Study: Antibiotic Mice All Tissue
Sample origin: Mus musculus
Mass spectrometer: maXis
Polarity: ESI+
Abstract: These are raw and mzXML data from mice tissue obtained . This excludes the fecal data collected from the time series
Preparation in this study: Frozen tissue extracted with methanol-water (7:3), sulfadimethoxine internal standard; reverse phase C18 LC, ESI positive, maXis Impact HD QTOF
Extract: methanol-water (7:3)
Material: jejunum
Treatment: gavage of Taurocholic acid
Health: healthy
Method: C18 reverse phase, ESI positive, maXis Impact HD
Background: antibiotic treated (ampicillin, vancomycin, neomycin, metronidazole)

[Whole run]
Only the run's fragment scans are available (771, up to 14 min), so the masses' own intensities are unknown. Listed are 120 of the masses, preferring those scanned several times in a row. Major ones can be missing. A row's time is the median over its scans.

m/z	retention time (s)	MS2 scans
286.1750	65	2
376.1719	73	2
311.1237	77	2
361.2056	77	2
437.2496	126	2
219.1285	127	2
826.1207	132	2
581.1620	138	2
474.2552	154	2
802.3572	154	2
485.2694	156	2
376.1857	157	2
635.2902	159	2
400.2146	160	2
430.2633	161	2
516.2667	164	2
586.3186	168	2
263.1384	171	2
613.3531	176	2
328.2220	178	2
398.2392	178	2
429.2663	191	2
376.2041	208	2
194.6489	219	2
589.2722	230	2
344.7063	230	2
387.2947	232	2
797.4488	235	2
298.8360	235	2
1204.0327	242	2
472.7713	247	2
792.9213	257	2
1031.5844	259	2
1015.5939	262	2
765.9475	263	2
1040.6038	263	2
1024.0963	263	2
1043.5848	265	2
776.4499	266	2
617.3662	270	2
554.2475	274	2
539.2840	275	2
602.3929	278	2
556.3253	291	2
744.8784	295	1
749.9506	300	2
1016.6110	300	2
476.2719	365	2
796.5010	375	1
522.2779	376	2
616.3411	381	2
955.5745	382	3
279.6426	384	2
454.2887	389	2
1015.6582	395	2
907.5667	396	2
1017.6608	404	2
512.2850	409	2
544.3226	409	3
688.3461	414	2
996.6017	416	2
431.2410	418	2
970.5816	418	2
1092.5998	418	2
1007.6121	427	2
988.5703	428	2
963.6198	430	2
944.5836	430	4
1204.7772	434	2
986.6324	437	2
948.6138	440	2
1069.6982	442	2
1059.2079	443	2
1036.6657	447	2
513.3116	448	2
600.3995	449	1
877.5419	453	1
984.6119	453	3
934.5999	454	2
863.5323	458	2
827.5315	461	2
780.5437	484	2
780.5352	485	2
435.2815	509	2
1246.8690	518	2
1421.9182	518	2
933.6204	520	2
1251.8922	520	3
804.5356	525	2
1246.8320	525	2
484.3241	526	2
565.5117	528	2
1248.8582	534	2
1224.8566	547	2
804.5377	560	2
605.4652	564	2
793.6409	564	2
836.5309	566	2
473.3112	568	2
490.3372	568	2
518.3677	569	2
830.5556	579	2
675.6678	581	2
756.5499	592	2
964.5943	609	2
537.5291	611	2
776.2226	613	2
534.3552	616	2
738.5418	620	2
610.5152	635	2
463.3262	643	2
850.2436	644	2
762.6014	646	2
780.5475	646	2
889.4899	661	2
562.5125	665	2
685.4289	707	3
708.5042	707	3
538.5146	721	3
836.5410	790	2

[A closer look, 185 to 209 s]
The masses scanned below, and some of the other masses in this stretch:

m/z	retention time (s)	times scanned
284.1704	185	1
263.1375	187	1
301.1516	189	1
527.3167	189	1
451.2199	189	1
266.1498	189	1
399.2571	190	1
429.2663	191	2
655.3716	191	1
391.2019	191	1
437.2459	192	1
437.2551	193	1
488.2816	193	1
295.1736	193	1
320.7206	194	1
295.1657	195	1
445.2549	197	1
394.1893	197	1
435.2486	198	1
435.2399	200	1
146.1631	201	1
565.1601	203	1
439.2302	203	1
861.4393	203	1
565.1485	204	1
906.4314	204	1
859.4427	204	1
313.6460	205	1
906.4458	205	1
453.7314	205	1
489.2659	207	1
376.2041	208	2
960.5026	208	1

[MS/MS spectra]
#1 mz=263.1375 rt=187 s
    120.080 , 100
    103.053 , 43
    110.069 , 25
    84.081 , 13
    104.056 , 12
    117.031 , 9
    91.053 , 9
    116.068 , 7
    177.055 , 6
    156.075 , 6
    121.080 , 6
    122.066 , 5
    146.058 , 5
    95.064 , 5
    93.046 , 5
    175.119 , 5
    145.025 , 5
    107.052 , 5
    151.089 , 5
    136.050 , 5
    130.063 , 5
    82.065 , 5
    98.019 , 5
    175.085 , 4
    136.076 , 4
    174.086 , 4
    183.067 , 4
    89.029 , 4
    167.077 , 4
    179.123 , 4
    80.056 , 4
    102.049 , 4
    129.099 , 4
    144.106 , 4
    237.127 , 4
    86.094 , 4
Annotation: C14H19N2O3+; most likely C14H18N2O3 as [M+H]+. No structure assigned. (p = 0.77). Class: Carboxylic acids and derivatives.
Annotated peaks:
- m/z 82.065 C5H8N+
- m/z 84.081 C5H10N+
- m/z 103.053 C8H7+
- m/z 120.080 C8H10N+
- m/z 136.076 C8H10NO+
- m/z 175.085 C10H11N2O+
- m/z 177.055 C10H9O3+

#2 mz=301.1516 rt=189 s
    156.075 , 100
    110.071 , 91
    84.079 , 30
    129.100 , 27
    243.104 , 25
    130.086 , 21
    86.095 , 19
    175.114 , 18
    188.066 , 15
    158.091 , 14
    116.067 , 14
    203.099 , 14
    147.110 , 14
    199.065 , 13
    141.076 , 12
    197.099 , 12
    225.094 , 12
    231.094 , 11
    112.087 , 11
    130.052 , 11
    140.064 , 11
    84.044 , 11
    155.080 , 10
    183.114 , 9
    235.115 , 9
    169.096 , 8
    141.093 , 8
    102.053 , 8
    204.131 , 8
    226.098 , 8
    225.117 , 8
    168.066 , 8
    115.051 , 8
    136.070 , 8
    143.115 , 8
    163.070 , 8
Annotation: C15H22N2NaO3+; most likely C15H22N2O3 as [M+Na]+. No structure assigned. (p = 0.83). Class: Carboxylic acids and derivatives. This ion alone may not settle the call.
Annotated peaks:
- m/z 84.044 C4H6NO+
- m/z 86.095 C5H12N+
- m/z 130.052 C8H6N2+•
- m/z 130.086 C6H12NO2+
- m/z 155.080 C5H12N2NaO2+
- m/z 168.066 C8H10NO3+

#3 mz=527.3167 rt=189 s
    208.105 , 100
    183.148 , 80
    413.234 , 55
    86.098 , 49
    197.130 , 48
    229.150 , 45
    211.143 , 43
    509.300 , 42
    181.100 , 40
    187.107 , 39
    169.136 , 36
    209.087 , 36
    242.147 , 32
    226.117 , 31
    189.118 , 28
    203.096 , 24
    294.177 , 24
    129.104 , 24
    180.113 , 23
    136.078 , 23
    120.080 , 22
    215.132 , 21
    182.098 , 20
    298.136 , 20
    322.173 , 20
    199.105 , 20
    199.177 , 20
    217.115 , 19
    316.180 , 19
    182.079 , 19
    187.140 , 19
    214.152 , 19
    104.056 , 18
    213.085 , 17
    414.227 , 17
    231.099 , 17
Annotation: Tentative composition C24H43N6O7+. The call may need more than this one scan. (p = 0.59).
Annotated peaks:
- m/z 120.080 C8H10N+
- m/z 180.113 C9H14N3O+
- m/z 181.100 C14H13+
- m/z 183.148 C10H19N2O+
- m/z 187.107 C8H15N2O3+
- m/z 199.105 C7H13N5O2+•
- m/z 209.087 C5H13N4O5+
- m/z 211.143 C11H19N2O2+
- m/z 215.132 C14H17NO+•
- m/z 231.099 C10H11N6O+
- m/z 294.177 C10H24N5O5+
- m/z 298.136 C8H20N5O7+
- m/z 316.180 C9H26N5O7+
- m/z 414.227 C22H30N4O4+•

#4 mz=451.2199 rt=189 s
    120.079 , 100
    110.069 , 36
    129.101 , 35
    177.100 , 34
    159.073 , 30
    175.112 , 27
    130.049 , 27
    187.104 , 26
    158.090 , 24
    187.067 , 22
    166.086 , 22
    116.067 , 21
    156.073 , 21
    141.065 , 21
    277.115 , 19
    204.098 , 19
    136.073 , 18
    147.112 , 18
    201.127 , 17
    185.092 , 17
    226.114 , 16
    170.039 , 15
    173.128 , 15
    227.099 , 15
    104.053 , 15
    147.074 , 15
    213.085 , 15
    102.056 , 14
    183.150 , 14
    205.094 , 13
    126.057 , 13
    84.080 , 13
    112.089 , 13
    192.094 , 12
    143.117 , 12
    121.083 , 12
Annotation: Tentative composition C21H31N4O7+. A better scan would help confirm this. (p = 0.70).
Annotated peaks:
- m/z 84.080 C5H10N+
- m/z 129.101 C6H13N2O+
- m/z 130.049 C5H8NO3+
- m/z 141.065 C6H9N2O2+
- m/z 143.117 C7H15N2O+
- m/z 147.112 C6H15N2O2+
- m/z 166.086 C9H12NO2+
- m/z 173.128 C8H17N2O2+
- m/z 175.112 C12H15O+
- m/z 183.150 C10H19N2O+
- m/z 185.092 C8H13N2O3+
- m/z 192.094 C15H12+•
- m/z 201.127 C14H17O+
- m/z 204.098 C7H14N3O4+
- m/z 213.085 C9H13N2O4+
- m/z 227.099 C5H15N4O6+

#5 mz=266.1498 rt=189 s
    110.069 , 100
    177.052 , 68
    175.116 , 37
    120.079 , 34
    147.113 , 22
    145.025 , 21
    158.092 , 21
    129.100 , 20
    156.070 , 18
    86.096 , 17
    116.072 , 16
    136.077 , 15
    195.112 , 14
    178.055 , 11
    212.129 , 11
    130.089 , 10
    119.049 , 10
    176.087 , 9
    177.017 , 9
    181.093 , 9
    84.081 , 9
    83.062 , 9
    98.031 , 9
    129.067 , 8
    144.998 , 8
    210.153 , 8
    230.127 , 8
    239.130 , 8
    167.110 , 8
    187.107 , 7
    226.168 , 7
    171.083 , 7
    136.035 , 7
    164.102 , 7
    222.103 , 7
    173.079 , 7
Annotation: Fragments with one fitting formula: 86.096 C5H12N+, 84.081 C5H10N+.

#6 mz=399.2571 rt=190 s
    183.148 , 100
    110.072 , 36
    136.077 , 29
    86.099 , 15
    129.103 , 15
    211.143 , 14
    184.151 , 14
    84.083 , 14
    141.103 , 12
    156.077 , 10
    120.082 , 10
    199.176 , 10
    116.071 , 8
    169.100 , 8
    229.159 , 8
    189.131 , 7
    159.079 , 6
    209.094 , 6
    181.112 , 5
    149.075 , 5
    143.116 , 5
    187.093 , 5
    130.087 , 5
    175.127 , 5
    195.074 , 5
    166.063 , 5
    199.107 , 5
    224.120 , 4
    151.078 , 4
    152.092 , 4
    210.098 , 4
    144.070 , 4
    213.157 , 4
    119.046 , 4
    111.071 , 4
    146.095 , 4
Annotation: Tentative composition C19H35N4O5+. A better scan would help confirm this. (p = 0.51).
Annotated peaks:
- m/z 116.071 C5H10NO2+
- m/z 129.103 C6H13N2O+
- m/z 130.087 C6H12NO2+
- m/z 141.103 C7H13N2O+
- m/z 152.092 C5H14NO4+
- m/z 156.077 C6H10N3O2+
- m/z 169.100 C13H13+
- m/z 183.148 C10H19N2O+
- m/z 195.074 C9H11N2O3+
- m/z 199.107 C9H15N2O3+
- m/z 211.143 C11H19N2O2+
- m/z 229.159 C16H21O+

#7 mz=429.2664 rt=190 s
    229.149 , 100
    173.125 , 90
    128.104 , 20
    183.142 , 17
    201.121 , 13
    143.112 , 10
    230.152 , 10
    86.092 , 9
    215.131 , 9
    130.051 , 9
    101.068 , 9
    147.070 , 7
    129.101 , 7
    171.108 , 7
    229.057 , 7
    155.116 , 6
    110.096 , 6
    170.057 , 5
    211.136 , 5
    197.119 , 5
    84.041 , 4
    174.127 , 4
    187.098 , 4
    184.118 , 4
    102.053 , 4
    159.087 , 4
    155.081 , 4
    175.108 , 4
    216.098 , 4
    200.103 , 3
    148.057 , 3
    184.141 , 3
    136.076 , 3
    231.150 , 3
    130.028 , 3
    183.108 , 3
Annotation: Tentative composition C20H37N4O6+. A better scan would help confirm this.

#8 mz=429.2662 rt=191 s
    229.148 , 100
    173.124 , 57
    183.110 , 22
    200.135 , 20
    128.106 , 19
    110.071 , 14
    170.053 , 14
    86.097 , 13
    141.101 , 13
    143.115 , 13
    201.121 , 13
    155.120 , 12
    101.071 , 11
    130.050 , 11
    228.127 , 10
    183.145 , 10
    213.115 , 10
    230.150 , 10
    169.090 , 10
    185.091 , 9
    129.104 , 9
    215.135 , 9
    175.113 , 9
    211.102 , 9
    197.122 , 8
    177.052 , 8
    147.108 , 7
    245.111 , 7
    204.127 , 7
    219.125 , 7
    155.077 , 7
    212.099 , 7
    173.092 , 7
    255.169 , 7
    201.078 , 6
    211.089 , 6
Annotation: Fragments with one fitting formula: 130.050 C5H8NO3+, 101.071 C4H9N2O+, 86.097 C5H12N+.

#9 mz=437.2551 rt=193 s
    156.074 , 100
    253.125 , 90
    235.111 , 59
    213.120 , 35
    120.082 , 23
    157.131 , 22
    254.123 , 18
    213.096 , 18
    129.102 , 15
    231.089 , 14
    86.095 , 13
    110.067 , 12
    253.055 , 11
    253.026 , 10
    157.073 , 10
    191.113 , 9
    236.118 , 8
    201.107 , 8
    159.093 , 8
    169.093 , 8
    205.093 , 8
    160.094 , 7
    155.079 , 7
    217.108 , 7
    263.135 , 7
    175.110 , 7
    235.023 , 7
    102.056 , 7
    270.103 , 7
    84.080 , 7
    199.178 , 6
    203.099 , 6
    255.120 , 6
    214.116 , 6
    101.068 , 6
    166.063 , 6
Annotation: Fragments with one fitting formula: 102.056 C4H8NO2+, 86.095 C5H12N+, 84.080 C5H10N+.

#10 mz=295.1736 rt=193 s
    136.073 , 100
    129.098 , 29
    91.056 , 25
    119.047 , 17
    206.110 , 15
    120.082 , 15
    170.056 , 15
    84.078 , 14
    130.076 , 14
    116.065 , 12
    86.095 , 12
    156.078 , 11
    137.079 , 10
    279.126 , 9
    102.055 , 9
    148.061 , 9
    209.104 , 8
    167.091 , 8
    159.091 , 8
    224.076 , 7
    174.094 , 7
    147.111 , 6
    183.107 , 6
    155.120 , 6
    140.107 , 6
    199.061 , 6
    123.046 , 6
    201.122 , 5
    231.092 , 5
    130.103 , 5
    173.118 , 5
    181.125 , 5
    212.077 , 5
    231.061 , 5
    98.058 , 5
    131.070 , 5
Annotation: Fragments with one fitting formula: 159.091 C10H11N2+, 140.107 C8H14NO+, 102.055 C4H8NO2+, 86.095 C5H12N+.

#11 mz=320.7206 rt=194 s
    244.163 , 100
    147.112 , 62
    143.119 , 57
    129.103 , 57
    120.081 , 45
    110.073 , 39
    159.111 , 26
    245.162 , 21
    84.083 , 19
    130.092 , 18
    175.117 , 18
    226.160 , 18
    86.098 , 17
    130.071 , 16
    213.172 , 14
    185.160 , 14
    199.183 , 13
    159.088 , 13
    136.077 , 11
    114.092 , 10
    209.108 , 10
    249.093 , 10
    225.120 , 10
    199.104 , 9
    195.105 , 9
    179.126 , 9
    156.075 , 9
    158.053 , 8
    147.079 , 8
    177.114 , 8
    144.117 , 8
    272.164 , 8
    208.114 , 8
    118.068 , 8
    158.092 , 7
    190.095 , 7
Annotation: Fragments with one fitting formula: 120.081 C8H10N+, 114.092 C6H12NO+.

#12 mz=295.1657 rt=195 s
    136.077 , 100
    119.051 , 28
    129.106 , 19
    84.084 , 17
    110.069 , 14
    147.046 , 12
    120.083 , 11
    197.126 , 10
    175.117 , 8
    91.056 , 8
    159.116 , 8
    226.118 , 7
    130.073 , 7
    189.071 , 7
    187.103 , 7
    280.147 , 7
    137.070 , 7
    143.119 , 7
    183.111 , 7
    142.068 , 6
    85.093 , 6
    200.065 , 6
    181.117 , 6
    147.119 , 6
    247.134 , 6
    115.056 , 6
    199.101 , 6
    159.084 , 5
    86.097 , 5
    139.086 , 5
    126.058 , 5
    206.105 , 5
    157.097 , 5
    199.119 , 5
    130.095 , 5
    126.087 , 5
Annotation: C15H23N2O4+; most likely C15H22N2O4 as [M+H]+. No structure assigned.

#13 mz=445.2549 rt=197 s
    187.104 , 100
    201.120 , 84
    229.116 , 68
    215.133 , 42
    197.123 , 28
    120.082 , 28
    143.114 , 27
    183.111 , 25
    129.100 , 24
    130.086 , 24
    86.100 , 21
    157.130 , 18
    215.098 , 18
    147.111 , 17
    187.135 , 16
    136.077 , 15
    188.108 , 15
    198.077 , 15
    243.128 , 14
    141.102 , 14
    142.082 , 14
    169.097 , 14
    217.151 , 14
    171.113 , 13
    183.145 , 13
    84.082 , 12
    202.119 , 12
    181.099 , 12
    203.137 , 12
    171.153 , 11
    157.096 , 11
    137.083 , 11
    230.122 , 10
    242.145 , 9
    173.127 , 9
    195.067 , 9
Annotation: Fragments with one fitting formula: 147.111 C6H15N2O2+, 120.082 C8H10N+.

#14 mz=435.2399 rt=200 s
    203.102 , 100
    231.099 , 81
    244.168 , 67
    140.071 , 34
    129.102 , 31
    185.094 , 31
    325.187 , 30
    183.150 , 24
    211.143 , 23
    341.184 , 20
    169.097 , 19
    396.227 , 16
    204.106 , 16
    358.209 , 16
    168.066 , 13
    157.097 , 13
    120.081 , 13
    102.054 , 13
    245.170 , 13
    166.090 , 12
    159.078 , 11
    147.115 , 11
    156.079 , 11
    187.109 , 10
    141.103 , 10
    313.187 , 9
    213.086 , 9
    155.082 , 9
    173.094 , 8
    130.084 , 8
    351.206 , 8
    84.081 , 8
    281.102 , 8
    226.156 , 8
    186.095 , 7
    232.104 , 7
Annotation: Probably not a sample metabolite as such: magnesium adduct ion, MgC15H38N3O8Na+. (p = 0.59)

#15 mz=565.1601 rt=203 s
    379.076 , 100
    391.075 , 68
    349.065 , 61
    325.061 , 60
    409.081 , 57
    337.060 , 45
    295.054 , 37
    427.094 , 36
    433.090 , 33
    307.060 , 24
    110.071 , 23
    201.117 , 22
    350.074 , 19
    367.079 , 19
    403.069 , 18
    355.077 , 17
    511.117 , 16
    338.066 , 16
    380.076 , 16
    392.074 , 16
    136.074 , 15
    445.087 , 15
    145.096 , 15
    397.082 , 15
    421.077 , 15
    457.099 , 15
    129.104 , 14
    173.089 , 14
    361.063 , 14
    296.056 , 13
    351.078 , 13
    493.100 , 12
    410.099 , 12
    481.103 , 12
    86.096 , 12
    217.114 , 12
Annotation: Fragments with one fitting formula: 145.096 C6H13N2O2+, 86.096 C5H12N+. Ranked ion formulas (unconfirmed): C19H26N8NaO11+, score 0.09.

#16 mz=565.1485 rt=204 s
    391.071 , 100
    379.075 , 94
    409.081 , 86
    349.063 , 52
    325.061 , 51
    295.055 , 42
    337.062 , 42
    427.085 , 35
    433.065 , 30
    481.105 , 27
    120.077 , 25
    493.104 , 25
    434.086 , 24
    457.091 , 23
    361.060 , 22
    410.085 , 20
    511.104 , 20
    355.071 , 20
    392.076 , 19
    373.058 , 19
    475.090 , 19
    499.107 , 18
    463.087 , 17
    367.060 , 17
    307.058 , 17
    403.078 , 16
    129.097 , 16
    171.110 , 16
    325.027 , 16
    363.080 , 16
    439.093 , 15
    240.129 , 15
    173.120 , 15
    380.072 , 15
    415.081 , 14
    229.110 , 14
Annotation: Ranked ion formulas (unconfirmed): C21H29N2O16+, score 0.12.

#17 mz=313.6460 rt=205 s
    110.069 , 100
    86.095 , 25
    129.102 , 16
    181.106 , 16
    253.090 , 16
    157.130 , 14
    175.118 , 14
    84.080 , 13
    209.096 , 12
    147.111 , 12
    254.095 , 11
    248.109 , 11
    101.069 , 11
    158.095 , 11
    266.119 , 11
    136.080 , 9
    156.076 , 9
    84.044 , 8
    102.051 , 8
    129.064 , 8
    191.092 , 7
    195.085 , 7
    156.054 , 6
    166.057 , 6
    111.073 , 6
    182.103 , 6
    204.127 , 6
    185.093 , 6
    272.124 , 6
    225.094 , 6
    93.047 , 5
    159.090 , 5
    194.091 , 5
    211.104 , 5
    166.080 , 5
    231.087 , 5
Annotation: Fragments with one fitting formula: 86.095 C5H12N+, 84.080 C5H10N+, 84.044 C4H6NO+.

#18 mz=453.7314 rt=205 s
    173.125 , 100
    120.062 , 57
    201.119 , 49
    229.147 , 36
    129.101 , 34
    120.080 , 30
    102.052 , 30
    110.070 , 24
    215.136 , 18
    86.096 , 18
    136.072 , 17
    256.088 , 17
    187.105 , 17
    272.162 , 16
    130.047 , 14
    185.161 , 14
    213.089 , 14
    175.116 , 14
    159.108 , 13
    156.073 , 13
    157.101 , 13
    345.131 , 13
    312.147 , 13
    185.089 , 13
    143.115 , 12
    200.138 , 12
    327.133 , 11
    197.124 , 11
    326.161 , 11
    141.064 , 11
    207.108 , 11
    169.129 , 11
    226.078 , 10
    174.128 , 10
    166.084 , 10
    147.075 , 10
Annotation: Fragments with one fitting formula: 157.101 C12H13+, 147.075 C5H11N2O3+, 86.096 C5H12N+.

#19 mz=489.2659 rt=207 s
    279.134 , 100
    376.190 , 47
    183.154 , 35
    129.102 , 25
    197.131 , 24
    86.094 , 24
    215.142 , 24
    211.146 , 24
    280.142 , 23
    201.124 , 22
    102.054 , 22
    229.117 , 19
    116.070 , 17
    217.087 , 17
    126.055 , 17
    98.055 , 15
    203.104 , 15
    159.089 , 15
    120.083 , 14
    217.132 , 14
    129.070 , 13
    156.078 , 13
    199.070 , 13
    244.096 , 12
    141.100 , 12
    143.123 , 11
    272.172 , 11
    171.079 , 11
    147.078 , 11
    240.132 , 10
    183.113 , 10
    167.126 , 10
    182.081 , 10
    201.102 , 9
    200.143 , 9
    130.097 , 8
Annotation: Tentative composition C25H37N4O6+. A better scan would help confirm this. (p = 0.57).
Annotated peaks:
- m/z 116.070 C5H10NO2+
- m/z 126.055 C6H8NO2+
- m/z 129.070 C10H9+
- m/z 129.102 C6H13N2O+
- m/z 130.097 C5H12N3O+
- m/z 147.078 C8H9N3+•
- m/z 182.081 C9H12NO3+
- m/z 183.113 C9H15N2O2+
- m/z 197.131 C15H17+
- m/z 199.070 C8H11N2O4+
- m/z 200.143 C14H18N+
- m/z 201.102 C12H13N2O+
- m/z 201.124 C9H17N2O3+
- m/z 203.104 C11H13N3O+•
- m/z 215.142 C15H19O+
- m/z 217.087 C13H13O3+
- m/z 217.132 C13H17N2O+
- m/z 229.117 C10H17N2O4+
- m/z 244.096 C14H14NO3+
- m/z 279.134 C14H19N2O4+
- m/z 280.142 C14H20N2O4+•
- m/z 376.190 C24H26NO3+

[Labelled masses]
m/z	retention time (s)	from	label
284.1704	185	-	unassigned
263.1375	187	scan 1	probably C14H18N2O3 [M+H]+
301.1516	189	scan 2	probably C15H22N2O3 [M+Na]+
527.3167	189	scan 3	tentatively C24H43N6O7+
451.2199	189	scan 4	tentatively C21H31N4O7+
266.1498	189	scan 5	unassigned
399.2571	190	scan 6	tentatively C19H35N4O5+
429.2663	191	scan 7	tentatively C20H37N4O6+
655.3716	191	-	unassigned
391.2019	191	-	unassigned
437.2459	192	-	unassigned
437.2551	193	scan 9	unassigned
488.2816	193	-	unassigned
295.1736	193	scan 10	unassigned
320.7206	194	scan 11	unassigned
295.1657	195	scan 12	probably C15H22N2O4 [M+H]+
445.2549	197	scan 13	unassigned
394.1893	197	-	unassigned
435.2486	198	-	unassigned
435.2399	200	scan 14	probably a magnesium adduct ion
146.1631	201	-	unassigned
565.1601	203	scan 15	unassigned
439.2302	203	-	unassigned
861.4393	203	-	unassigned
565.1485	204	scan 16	unassigned
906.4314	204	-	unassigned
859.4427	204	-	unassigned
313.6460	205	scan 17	unassigned
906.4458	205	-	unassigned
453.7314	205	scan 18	unassigned
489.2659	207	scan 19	tentatively C25H37N4O6+
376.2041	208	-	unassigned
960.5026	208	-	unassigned